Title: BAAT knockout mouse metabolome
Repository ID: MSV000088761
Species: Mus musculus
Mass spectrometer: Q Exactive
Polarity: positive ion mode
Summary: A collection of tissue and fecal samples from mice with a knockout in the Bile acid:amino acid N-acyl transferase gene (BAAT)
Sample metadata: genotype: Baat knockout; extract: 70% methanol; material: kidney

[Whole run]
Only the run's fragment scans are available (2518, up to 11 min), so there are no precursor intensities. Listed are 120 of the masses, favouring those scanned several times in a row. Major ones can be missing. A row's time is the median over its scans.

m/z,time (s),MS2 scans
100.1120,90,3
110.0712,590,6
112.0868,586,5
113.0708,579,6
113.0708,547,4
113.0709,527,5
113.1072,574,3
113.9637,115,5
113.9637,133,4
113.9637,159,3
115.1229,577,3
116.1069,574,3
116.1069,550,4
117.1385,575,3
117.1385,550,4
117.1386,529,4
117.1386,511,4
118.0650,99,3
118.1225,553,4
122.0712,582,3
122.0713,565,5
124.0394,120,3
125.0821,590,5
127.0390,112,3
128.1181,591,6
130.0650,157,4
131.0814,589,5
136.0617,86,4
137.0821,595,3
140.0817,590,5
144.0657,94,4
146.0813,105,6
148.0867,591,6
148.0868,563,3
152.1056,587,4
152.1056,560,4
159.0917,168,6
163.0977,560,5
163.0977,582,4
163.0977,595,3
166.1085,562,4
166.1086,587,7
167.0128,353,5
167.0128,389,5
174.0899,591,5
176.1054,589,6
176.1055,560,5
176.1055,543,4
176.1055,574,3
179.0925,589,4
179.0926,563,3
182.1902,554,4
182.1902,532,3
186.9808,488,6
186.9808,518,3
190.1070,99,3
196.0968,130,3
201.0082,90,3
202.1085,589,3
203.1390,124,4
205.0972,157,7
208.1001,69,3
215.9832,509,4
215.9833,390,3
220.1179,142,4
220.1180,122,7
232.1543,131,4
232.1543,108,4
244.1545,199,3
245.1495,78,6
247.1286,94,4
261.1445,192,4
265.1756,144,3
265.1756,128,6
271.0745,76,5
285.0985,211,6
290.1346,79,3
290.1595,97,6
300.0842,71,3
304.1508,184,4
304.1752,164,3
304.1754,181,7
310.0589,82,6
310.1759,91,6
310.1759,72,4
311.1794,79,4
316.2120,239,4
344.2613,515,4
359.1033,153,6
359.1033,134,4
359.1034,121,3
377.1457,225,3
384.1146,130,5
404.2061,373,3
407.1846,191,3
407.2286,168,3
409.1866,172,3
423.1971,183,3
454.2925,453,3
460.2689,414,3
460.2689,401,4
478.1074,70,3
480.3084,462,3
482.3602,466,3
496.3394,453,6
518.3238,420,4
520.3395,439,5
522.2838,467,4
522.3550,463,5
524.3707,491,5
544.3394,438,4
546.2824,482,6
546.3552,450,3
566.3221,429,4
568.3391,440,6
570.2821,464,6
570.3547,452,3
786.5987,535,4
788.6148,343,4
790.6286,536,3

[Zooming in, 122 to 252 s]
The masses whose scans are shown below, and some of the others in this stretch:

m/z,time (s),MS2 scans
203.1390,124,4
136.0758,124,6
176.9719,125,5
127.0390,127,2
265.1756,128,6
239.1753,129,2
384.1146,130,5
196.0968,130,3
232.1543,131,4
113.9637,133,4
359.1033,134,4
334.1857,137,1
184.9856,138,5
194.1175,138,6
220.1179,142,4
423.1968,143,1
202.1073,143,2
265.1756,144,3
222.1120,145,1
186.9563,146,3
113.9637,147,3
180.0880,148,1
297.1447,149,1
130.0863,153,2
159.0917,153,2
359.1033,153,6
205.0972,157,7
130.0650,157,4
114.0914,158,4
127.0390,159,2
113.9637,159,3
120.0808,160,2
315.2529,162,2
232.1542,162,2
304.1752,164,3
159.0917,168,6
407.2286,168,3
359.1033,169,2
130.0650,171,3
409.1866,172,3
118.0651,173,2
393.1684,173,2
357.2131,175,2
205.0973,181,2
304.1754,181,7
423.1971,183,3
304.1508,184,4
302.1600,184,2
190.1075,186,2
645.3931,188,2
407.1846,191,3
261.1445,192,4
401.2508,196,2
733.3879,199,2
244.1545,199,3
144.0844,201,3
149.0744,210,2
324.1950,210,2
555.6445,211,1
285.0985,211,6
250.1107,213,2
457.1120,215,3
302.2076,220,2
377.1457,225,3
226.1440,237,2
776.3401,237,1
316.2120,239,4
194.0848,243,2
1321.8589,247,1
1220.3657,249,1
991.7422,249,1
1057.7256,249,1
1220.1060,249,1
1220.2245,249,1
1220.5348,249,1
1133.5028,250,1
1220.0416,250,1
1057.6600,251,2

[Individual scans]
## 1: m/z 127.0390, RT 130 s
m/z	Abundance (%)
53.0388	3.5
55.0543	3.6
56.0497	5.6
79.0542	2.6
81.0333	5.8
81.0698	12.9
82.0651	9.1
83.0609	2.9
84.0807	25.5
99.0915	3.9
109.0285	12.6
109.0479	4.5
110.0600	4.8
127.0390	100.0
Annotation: Mass differences fit H2O to 109.0285, CH2O2 to 81.0333, C2H2O3 to 53.0388. Fragments with one fitting formula: 109.0285 C6H5O2+, 81.0333 C5H5O+, 79.0542 C6H7+, 55.0543 C4H7+, 53.0388 C4H5+.

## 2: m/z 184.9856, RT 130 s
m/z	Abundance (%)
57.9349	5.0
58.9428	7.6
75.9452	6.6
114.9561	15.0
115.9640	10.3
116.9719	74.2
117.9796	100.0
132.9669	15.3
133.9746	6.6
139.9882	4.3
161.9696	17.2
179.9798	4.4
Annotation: Likely inorganic or metal-containing ion. Estimated probability 0.80.

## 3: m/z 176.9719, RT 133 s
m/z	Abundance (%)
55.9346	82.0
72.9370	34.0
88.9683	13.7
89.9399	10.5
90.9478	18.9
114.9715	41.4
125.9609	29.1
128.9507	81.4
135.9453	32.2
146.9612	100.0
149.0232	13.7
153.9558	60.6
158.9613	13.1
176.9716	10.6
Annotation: Likely inorganic or metal-containing ion. Estimated probability 0.80.

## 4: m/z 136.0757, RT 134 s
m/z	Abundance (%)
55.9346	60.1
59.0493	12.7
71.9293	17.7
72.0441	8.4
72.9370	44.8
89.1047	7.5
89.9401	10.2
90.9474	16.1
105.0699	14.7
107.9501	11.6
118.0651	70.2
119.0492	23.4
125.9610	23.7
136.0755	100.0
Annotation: The ion is C8H10NO+. May be an in-source fragment.

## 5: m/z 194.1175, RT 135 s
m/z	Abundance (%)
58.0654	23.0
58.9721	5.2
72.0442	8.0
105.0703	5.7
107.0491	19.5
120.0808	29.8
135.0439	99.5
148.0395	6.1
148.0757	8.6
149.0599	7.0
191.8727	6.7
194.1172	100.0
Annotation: [M]+ of C11H16NO2; best candidate, uncertain: (4-carboxyphenyl)methyl-trimethylazanium, C[N+](C)(C)Cc1ccc(C(=O)O)cc1. Estimated probability 0.54.
Fragment ions:
  194.1172: C11H16NO2+ precursor
  149.0599: C9H9O2+ loss of C2H7N
  148.0757: C9H10NO+ loss of C2H6O
  135.0439: C8H7O2+ loss of C3H9N
  120.0808: C8H10N+ loss of C3H6O2
  107.0491: C7H7O+ loss of C4H9NO
  105.0703: C8H9+ loss of C3H7NO2
  72.0442: C3H6NO+
  58.0654: C3H8N+
Chance of each structure for C11H16NO2 [M]+:
  (4-carboxyphenyl)methyl-trimethylazanium, C[N+](C)(C)Cc1ccc(C(=O)O)cc1 0.54
  (3-carboxyphenyl)methyl-trimethylazanium, C[N+](C)(C)Cc1cccc(C(=O)O)c1 0.06
  something else 0.40

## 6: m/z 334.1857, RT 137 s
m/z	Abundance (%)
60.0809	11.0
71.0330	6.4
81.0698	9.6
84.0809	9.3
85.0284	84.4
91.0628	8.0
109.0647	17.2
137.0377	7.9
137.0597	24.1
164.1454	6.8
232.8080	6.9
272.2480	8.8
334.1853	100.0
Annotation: Tentatively the lipid CAR 8:1;O3 (C15H27NO7, [M+H]+). Estimated probability 0.82.
Fragment ions:
  334.1853: C15H28NO7+ precursor
  137.0597: C8H9O2+
  109.0647: C7H9O+
  85.0284: C4H5O2+
  84.0809: C5H10N+
  81.0698: C6H9+
  60.0809: C3H10N+

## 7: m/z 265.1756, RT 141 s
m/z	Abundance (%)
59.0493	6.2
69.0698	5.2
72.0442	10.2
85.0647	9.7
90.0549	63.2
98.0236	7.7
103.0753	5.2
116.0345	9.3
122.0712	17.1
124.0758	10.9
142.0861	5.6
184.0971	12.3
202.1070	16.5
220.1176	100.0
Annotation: Ion C11H25N2O5+, likely [M+NH4]+ of C11H21NO5; structure open. Estimated probability 0.84.
Fragment ions:
  220.1176: C9H18NO5+ loss of C2H7N
  202.1070: C9H16NO4+
  184.0971: C9H14NO3+
  142.0861: C7H12NO2+
  124.0758: C7H10NO+
  116.0345: C4H6NO3+
  103.0753: C5H11O2+
  98.0236: C4H4NO2+
  90.0549: C3H8NO2+
  85.0647: C5H9O+
  72.0442: C3H6NO+
  69.0698: C5H9+
  59.0493: C3H7O+
Chance of each structure for C11H21NO5 [M+NH4]+:
  CCOC(=O)CCNC(=O)C(O)C(C)(C)CO 0.18
  CCOCC(C)(C)C(O)C(=O)NCCC(=O)O 0.04
  something else 0.78

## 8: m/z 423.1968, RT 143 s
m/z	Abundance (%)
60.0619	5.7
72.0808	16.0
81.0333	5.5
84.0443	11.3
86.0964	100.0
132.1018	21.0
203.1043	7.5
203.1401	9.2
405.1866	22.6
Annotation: Ion C17H31N2O10+, likely [M+H]+ of C17H30N2O10; structure open. Estimated probability 0.71.
Fragment ions:
  405.1866: C17H29N2O9+ loss of H2O
  132.1018: C6H14NO2+
  86.0964: C5H12N+
  84.0443: C4H6NO+
  81.0333: C5H5O+
  72.0808: C4H10N+

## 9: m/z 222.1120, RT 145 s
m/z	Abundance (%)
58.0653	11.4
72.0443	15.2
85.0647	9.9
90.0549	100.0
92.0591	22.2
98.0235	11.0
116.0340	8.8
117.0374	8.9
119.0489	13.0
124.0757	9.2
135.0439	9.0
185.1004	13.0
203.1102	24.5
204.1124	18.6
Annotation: Ion formula probably C12H16NO3+. A better scan would help confirm this. Estimated probability 0.79.
Fragment ions:
  135.0439: C8H7O2+ loss of C4H9NO
  124.0757: C7H10NO+ loss of C5H6O2
  119.0489: C8H7O+
  116.0340: C4H6NO3+
  98.0235: C4H4NO2+
  90.0549: C3H8NO2+
  85.0647: C5H9O+
  72.0443: C3H6NO+
  58.0653: C3H8N+

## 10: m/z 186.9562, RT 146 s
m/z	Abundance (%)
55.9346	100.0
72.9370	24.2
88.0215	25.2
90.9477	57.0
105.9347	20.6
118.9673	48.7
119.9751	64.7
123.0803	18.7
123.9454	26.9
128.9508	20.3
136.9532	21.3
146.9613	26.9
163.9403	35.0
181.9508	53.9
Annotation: Likely inorganic or metal-containing ion. Estimated probability 0.80.

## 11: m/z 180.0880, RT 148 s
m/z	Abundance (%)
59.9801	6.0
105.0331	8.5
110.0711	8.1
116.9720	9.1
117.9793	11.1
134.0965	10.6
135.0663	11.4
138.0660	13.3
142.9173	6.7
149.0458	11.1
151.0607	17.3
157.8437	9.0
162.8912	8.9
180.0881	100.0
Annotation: Ion C7H10N5O+, likely [M+H]+ of C7H9N5O; structure open.

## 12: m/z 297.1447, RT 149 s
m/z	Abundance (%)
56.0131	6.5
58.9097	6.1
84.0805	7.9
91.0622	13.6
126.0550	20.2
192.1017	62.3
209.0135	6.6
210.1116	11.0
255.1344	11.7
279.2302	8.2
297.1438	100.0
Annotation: Ion C14H21N2O5+, likely [M+H]+ of C14H20N2O5; structure open. A better scan would help confirm this. Estimated probability 0.86.
Fragment ions:
  297.1438: C14H21N2O5+ precursor
  255.1344: C12H19N2O4+ loss of C2H2O
  210.1116: C11H16NO3+ loss of C3H5NO2
  192.1017: C11H14NO2+
  126.0550: C6H8NO2+
  84.0805: C5H10N+
  56.0131: C2H2NO+

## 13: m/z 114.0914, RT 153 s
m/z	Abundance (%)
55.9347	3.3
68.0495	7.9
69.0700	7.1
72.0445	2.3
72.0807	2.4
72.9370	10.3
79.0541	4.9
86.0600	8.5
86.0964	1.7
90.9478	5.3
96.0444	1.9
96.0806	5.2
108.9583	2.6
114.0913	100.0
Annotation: Ion C6H12NO+, likely [M+H]+ of C6H11NO; structure open. Estimated probability 0.73.
Fragment ions:
  114.0913: C6H12NO+ precursor
  96.0806: C6H10N+ loss of H2O
  86.0964: C5H12N+ loss of CO
  86.0600: C4H8NO+ loss of C2H4
  79.0541: C6H7+ loss of H2O + NH3
  72.0807: C4H10N+ loss of C2H2O
  72.0445: C3H6NO+ loss of C3H6
  69.0700: C5H9+ loss of CH3NO
  68.0495: C4H6N+ loss of C2H6O
Chance of each structure for C6H11NO [M+H]+:
  Caprolactam, OC1=NCCCCC1 0.42
  cyclopentanecarboxamide, NC(=O)C1CCCC1 0.03
  2-hydroxyhexanenitrile, CCCCC(O)C#N 0.03
  something else 0.52

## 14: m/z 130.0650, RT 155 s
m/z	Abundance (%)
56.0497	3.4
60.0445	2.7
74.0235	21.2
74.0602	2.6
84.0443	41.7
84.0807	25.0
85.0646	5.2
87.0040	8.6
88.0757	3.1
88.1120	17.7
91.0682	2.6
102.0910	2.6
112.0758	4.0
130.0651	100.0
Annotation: Ion formula probably C9H8N+. The call may need more than this one scan.

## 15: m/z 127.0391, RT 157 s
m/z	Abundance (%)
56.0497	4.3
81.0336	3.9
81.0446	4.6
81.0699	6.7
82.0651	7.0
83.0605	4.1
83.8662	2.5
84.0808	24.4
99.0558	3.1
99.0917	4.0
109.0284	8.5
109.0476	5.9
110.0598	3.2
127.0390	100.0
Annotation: Mass differences fit H2O to 109.0284, CH2O2 to 81.0336. Fragments with one fitting formula: 109.0284 C6H5O2+, 81.0446 C4H5N2+, 81.0336 C5H5O+.

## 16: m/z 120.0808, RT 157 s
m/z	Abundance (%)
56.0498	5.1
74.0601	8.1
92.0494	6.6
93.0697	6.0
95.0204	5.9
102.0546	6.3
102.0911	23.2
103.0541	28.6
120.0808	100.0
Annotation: The ion is C8H10N+. A better scan would help confirm this. Estimated probability 0.98.
Fragment ions:
  120.0808: C8H10N+ precursor
  103.0541: C8H7+ loss of NH3
  93.0697: C7H9+ loss of HCN
  92.0494: C6H6N+ loss of C2H4
  56.0498: C3H6N+ loss of C5H4

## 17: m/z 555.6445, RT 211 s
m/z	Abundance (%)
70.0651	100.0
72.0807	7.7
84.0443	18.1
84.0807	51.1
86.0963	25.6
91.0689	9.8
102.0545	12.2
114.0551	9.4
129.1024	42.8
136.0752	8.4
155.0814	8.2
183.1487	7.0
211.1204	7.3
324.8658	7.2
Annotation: Fragments with one fitting formula: 155.0814 C7H11N2O2+, 136.0752 C8H10NO+, 129.1024 C6H13N2O+, 114.0551 C5H8NO2+, 102.0545 C4H8NO2+, 86.0963 C5H12N+, 84.0807 C5H10N+, 84.0443 C4H6NO+, 72.0807 C4H10N+, 70.0651 C4H8N+. Possible markers: 86.0963 (leucine or isoleucine immonium), 84.0807 (lysine or pipecolate immonium), 84.0443 (glutamate or glutamine fragment).

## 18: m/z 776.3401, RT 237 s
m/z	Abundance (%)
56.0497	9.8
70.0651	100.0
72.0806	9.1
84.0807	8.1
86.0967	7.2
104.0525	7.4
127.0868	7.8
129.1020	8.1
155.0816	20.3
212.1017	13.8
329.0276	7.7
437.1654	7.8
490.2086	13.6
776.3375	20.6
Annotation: Ion formula probably C33H51N7NaO13+. This ion alone may not settle the call. Estimated probability 0.51.
Fragment ions:
  776.3375: C33H51N7NaO13+ precursor
  155.0816: C7H11N2O2+
  129.1020: C6H13N2O+
  127.0868: C6H11N2O+
  86.0967: C5H12N+
  84.0807: C5H10N+
  72.0806: C4H10N+
  70.0651: C4H8N+
  56.0497: C3H6N+

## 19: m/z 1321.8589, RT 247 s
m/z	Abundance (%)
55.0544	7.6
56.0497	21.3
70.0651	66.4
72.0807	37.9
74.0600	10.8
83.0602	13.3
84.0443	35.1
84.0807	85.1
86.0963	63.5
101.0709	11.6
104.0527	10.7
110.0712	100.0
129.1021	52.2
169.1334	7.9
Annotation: Ion formula probably C66H117N10O17+. Estimated probability 0.56.
Fragment ions:
  169.1334: C9H17N2O+
  129.1021: C6H13N2O+
  110.0712: C5H8N3+
  101.0709: C4H9N2O+
  86.0963: C5H12N+
  84.0807: C5H10N+
  84.0443: C4H6NO+
  83.0602: C4H7N2+
  74.0600: C3H8NO+
  72.0807: C4H10N+
  70.0651: C4H8N+
  56.0497: C3H6N+
  55.0544: C4H7+

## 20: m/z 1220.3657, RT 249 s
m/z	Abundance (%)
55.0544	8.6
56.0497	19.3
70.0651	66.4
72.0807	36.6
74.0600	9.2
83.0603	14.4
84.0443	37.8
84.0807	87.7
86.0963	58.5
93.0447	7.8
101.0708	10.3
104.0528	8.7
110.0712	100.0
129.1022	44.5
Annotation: Fragments with one fitting formula: 129.1022 C6H13N2O+, 110.0712 C5H8N3+, 101.0708 C4H9N2O+, 93.0447 C5H5N2+, 86.0963 C5H12N+, 84.0807 C5H10N+, 84.0443 C4H6NO+, 83.0603 C4H7N2+, 74.0600 C3H8NO+, 72.0807 C4H10N+, 70.0651 C4H8N+, 56.0497 C3H6N+, 55.0544 C4H7+. Possible markers: 110.0712 (histidine immonium), 86.0963 (leucine or isoleucine immonium), 84.0807 (lysine or pipecolate immonium).

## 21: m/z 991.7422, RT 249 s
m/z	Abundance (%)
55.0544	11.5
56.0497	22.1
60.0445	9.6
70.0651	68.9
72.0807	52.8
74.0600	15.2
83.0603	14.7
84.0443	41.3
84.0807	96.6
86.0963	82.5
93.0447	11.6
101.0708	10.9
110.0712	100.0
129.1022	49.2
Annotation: Fragments with one fitting formula: 129.1022 C6H13N2O+, 110.0712 C5H8N3+, 101.0708 C4H9N2O+, 93.0447 C5H5N2+, 86.0963 C5H12N+, 84.0807 C5H10N+, 84.0443 C4H6NO+, 83.0603 C4H7N2+, 74.0600 C3H8NO+, 72.0807 C4H10N+, 70.0651 C4H8N+, 60.0445 C2H6NO+, 56.0497 C3H6N+, 55.0544 C4H7+. Possible markers: 110.0712 (histidine immonium), 86.0963 (leucine or isoleucine immonium), 84.0807 (lysine or pipecolate immonium).

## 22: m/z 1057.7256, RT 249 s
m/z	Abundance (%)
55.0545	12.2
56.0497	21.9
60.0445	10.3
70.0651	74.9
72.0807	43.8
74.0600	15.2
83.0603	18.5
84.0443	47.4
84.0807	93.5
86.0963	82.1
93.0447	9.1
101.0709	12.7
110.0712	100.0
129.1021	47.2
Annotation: Fragments with one fitting formula: 129.1021 C6H13N2O+, 110.0712 C5H8N3+, 101.0709 C4H9N2O+, 93.0447 C5H5N2+, 86.0963 C5H12N+, 84.0807 C5H10N+, 84.0443 C4H6NO+, 83.0603 C4H7N2+, 74.0600 C3H8NO+, 72.0807 C4H10N+, 70.0651 C4H8N+, 60.0445 C2H6NO+, 56.0497 C3H6N+, 55.0545 C4H7+. Possible markers: 110.0712 (histidine immonium), 86.0963 (leucine or isoleucine immonium), 84.0807 (lysine or pipecolate immonium).

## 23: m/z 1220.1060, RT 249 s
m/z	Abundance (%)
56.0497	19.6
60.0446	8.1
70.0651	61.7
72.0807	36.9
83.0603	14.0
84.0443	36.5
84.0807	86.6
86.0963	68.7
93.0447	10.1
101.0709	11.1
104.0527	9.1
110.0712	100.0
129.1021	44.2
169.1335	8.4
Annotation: Fragments with one fitting formula: 169.1335 C9H17N2O+, 129.1021 C6H13N2O+, 110.0712 C5H8N3+, 101.0709 C4H9N2O+, 93.0447 C5H5N2+, 86.0963 C5H12N+, 84.0807 C5H10N+, 84.0443 C4H6NO+, 83.0603 C4H7N2+, 72.0807 C4H10N+, 70.0651 C4H8N+, 60.0446 C2H6NO+, 56.0497 C3H6N+. Possible markers: 110.0712 (histidine immonium), 86.0963 (leucine or isoleucine immonium), 84.0807 (lysine or pipecolate immonium).

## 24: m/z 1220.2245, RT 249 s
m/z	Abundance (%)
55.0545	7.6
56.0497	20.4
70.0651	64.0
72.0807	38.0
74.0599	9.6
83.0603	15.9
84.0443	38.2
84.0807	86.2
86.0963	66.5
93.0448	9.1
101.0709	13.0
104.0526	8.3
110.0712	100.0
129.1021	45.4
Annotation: Fragments with one fitting formula: 129.1021 C6H13N2O+, 110.0712 C5H8N3+, 101.0709 C4H9N2O+, 93.0448 C5H5N2+, 86.0963 C5H12N+, 84.0807 C5H10N+, 84.0443 C4H6NO+, 83.0603 C4H7N2+, 74.0599 C3H8NO+, 72.0807 C4H10N+, 70.0651 C4H8N+, 56.0497 C3H6N+, 55.0545 C4H7+. Possible markers: 110.0712 (histidine immonium), 86.0963 (leucine or isoleucine immonium), 84.0807 (lysine or pipecolate immonium).

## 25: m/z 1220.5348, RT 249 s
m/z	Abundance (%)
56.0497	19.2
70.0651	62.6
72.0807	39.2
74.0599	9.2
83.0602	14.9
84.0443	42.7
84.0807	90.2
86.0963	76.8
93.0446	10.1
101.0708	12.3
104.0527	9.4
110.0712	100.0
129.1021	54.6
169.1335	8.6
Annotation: Fragments with one fitting formula: 169.1335 C9H17N2O+, 129.1021 C6H13N2O+, 110.0712 C5H8N3+, 101.0708 C4H9N2O+, 93.0446 C5H5N2+, 86.0963 C5H12N+, 84.0807 C5H10N+, 84.0443 C4H6NO+, 83.0602 C4H7N2+, 74.0599 C3H8NO+, 72.0807 C4H10N+, 70.0651 C4H8N+, 56.0497 C3H6N+. Possible markers: 110.0712 (histidine immonium), 86.0963 (leucine or isoleucine immonium), 84.0807 (lysine or pipecolate immonium).

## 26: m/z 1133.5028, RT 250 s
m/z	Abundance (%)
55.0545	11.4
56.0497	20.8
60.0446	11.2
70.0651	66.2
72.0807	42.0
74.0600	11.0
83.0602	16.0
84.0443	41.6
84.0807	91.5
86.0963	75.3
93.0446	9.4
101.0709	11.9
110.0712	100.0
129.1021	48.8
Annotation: Fragments with one fitting formula: 129.1021 C6H13N2O+, 110.0712 C5H8N3+, 101.0709 C4H9N2O+, 93.0446 C5H5N2+, 86.0963 C5H12N+, 84.0807 C5H10N+, 84.0443 C4H6NO+, 83.0602 C4H7N2+, 74.0600 C3H8NO+, 72.0807 C4H10N+, 70.0651 C4H8N+, 60.0446 C2H6NO+, 56.0497 C3H6N+, 55.0545 C4H7+. Possible markers: 110.0712 (histidine immonium), 86.0963 (leucine or isoleucine immonium), 84.0807 (lysine or pipecolate immonium).

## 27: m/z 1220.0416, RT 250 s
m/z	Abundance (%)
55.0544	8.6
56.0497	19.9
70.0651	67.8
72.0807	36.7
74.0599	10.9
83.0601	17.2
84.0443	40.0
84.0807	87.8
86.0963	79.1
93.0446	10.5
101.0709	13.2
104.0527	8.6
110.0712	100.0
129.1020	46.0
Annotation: Fragments with one fitting formula: 129.1020 C6H13N2O+, 110.0712 C5H8N3+, 101.0709 C4H9N2O+, 93.0446 C5H5N2+, 86.0963 C5H12N+, 84.0807 C5H10N+, 84.0443 C4H6NO+, 83.0601 C4H7N2+, 74.0599 C3H8NO+, 72.0807 C4H10N+, 70.0651 C4H8N+, 56.0497 C3H6N+, 55.0544 C4H7+. Possible markers: 110.0712 (histidine immonium), 86.0963 (leucine or isoleucine immonium), 84.0807 (lysine or pipecolate immonium).

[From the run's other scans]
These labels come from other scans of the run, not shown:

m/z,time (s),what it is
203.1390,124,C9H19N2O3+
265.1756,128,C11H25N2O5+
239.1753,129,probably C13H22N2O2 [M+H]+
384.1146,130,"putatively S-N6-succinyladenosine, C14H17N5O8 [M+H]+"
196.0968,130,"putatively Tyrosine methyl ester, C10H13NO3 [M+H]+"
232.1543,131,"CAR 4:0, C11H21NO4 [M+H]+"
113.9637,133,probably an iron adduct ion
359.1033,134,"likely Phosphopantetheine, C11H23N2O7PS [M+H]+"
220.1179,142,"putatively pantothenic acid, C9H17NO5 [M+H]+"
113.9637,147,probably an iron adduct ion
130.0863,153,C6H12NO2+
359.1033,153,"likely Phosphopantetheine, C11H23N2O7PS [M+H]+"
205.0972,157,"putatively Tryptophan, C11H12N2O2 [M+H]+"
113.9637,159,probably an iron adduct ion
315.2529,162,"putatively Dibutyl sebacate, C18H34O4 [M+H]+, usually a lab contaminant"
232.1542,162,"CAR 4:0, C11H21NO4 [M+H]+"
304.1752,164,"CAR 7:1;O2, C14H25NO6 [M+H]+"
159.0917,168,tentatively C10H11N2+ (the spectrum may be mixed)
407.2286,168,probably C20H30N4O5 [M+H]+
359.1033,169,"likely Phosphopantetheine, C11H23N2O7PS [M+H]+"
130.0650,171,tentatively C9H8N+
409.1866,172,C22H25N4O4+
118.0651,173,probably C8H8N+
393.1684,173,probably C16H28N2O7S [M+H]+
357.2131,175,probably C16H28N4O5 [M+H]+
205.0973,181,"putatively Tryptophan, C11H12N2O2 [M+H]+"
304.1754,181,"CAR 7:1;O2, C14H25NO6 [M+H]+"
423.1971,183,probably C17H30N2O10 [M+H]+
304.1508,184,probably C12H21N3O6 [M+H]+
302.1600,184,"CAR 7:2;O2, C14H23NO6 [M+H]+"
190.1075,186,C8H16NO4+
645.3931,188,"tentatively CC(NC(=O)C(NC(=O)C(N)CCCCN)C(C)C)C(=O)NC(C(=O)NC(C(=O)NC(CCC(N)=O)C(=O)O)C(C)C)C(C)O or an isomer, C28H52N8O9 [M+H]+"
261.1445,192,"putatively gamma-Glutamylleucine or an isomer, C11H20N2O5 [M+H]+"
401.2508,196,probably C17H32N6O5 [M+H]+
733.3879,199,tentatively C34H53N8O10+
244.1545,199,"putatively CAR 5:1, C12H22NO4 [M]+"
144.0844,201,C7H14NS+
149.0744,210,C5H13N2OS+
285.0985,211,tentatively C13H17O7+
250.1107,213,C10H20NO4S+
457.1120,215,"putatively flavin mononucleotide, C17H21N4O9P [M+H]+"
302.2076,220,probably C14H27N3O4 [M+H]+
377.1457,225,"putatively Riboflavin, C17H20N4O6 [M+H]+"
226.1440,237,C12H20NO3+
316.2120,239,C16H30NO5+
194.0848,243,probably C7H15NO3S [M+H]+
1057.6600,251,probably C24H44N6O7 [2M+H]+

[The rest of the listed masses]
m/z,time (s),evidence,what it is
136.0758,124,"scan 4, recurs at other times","probably C8H10NO+ (perhaps background, or a peak's tail)"
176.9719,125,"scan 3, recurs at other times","probably an inorganic or metal-containing ion (perhaps background, or a peak's tail)"
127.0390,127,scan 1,unknown
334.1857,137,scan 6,"tentatively CAR 8:1;O3, C15H27NO7 [M+H]+"
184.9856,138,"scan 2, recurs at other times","probably an inorganic or metal-containing ion (perhaps background, or a peak's tail)"
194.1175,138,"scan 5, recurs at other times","tentatively (4-carboxyphenyl)methyl-trimethylazanium, C11H16NO2 [M]+, usually a lab contaminant (perhaps background, or a peak's tail)"
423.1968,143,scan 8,probably C17H30N2O10 [M+H]+
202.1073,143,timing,probably [M+H-H2O]+ of the molecule that gives 220.1179 (putatively pantothenic acid)
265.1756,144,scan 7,probably C11H21NO5 [M+NH4]+
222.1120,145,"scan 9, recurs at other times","tentatively C12H16NO3+ (perhaps background, or a peak's tail)"
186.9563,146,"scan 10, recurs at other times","probably an inorganic or metal-containing ion (perhaps background, or a peak's tail)"
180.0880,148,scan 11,probably C7H9N5O [M+H]+
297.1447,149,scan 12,probably C14H20N2O5 [M+H]+
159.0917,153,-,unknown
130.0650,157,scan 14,tentatively C9H8N+
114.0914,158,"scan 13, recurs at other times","probably C6H11NO [M+H]+ (perhaps background, or a peak's tail)"
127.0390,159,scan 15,unknown
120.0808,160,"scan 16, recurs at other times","probably C8H10N+ (perhaps background, or a peak's tail)"
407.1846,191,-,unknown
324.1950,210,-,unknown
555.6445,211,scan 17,unknown
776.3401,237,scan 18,tentatively C33H51N7NaO13+
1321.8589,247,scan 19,tentatively C66H117N10O17+
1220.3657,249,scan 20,unknown
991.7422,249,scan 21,unknown
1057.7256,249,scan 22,unknown
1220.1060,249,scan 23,unknown
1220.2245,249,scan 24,unknown
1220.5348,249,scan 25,unknown
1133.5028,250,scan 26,unknown
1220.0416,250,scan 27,unknown

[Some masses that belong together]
- At 142 s, 2 masses probably come from one molecule, putatively pantothenic acid (C9H17NO5): 220.1179 [M+H]+ and 202.1073 [M+H-H2O]+.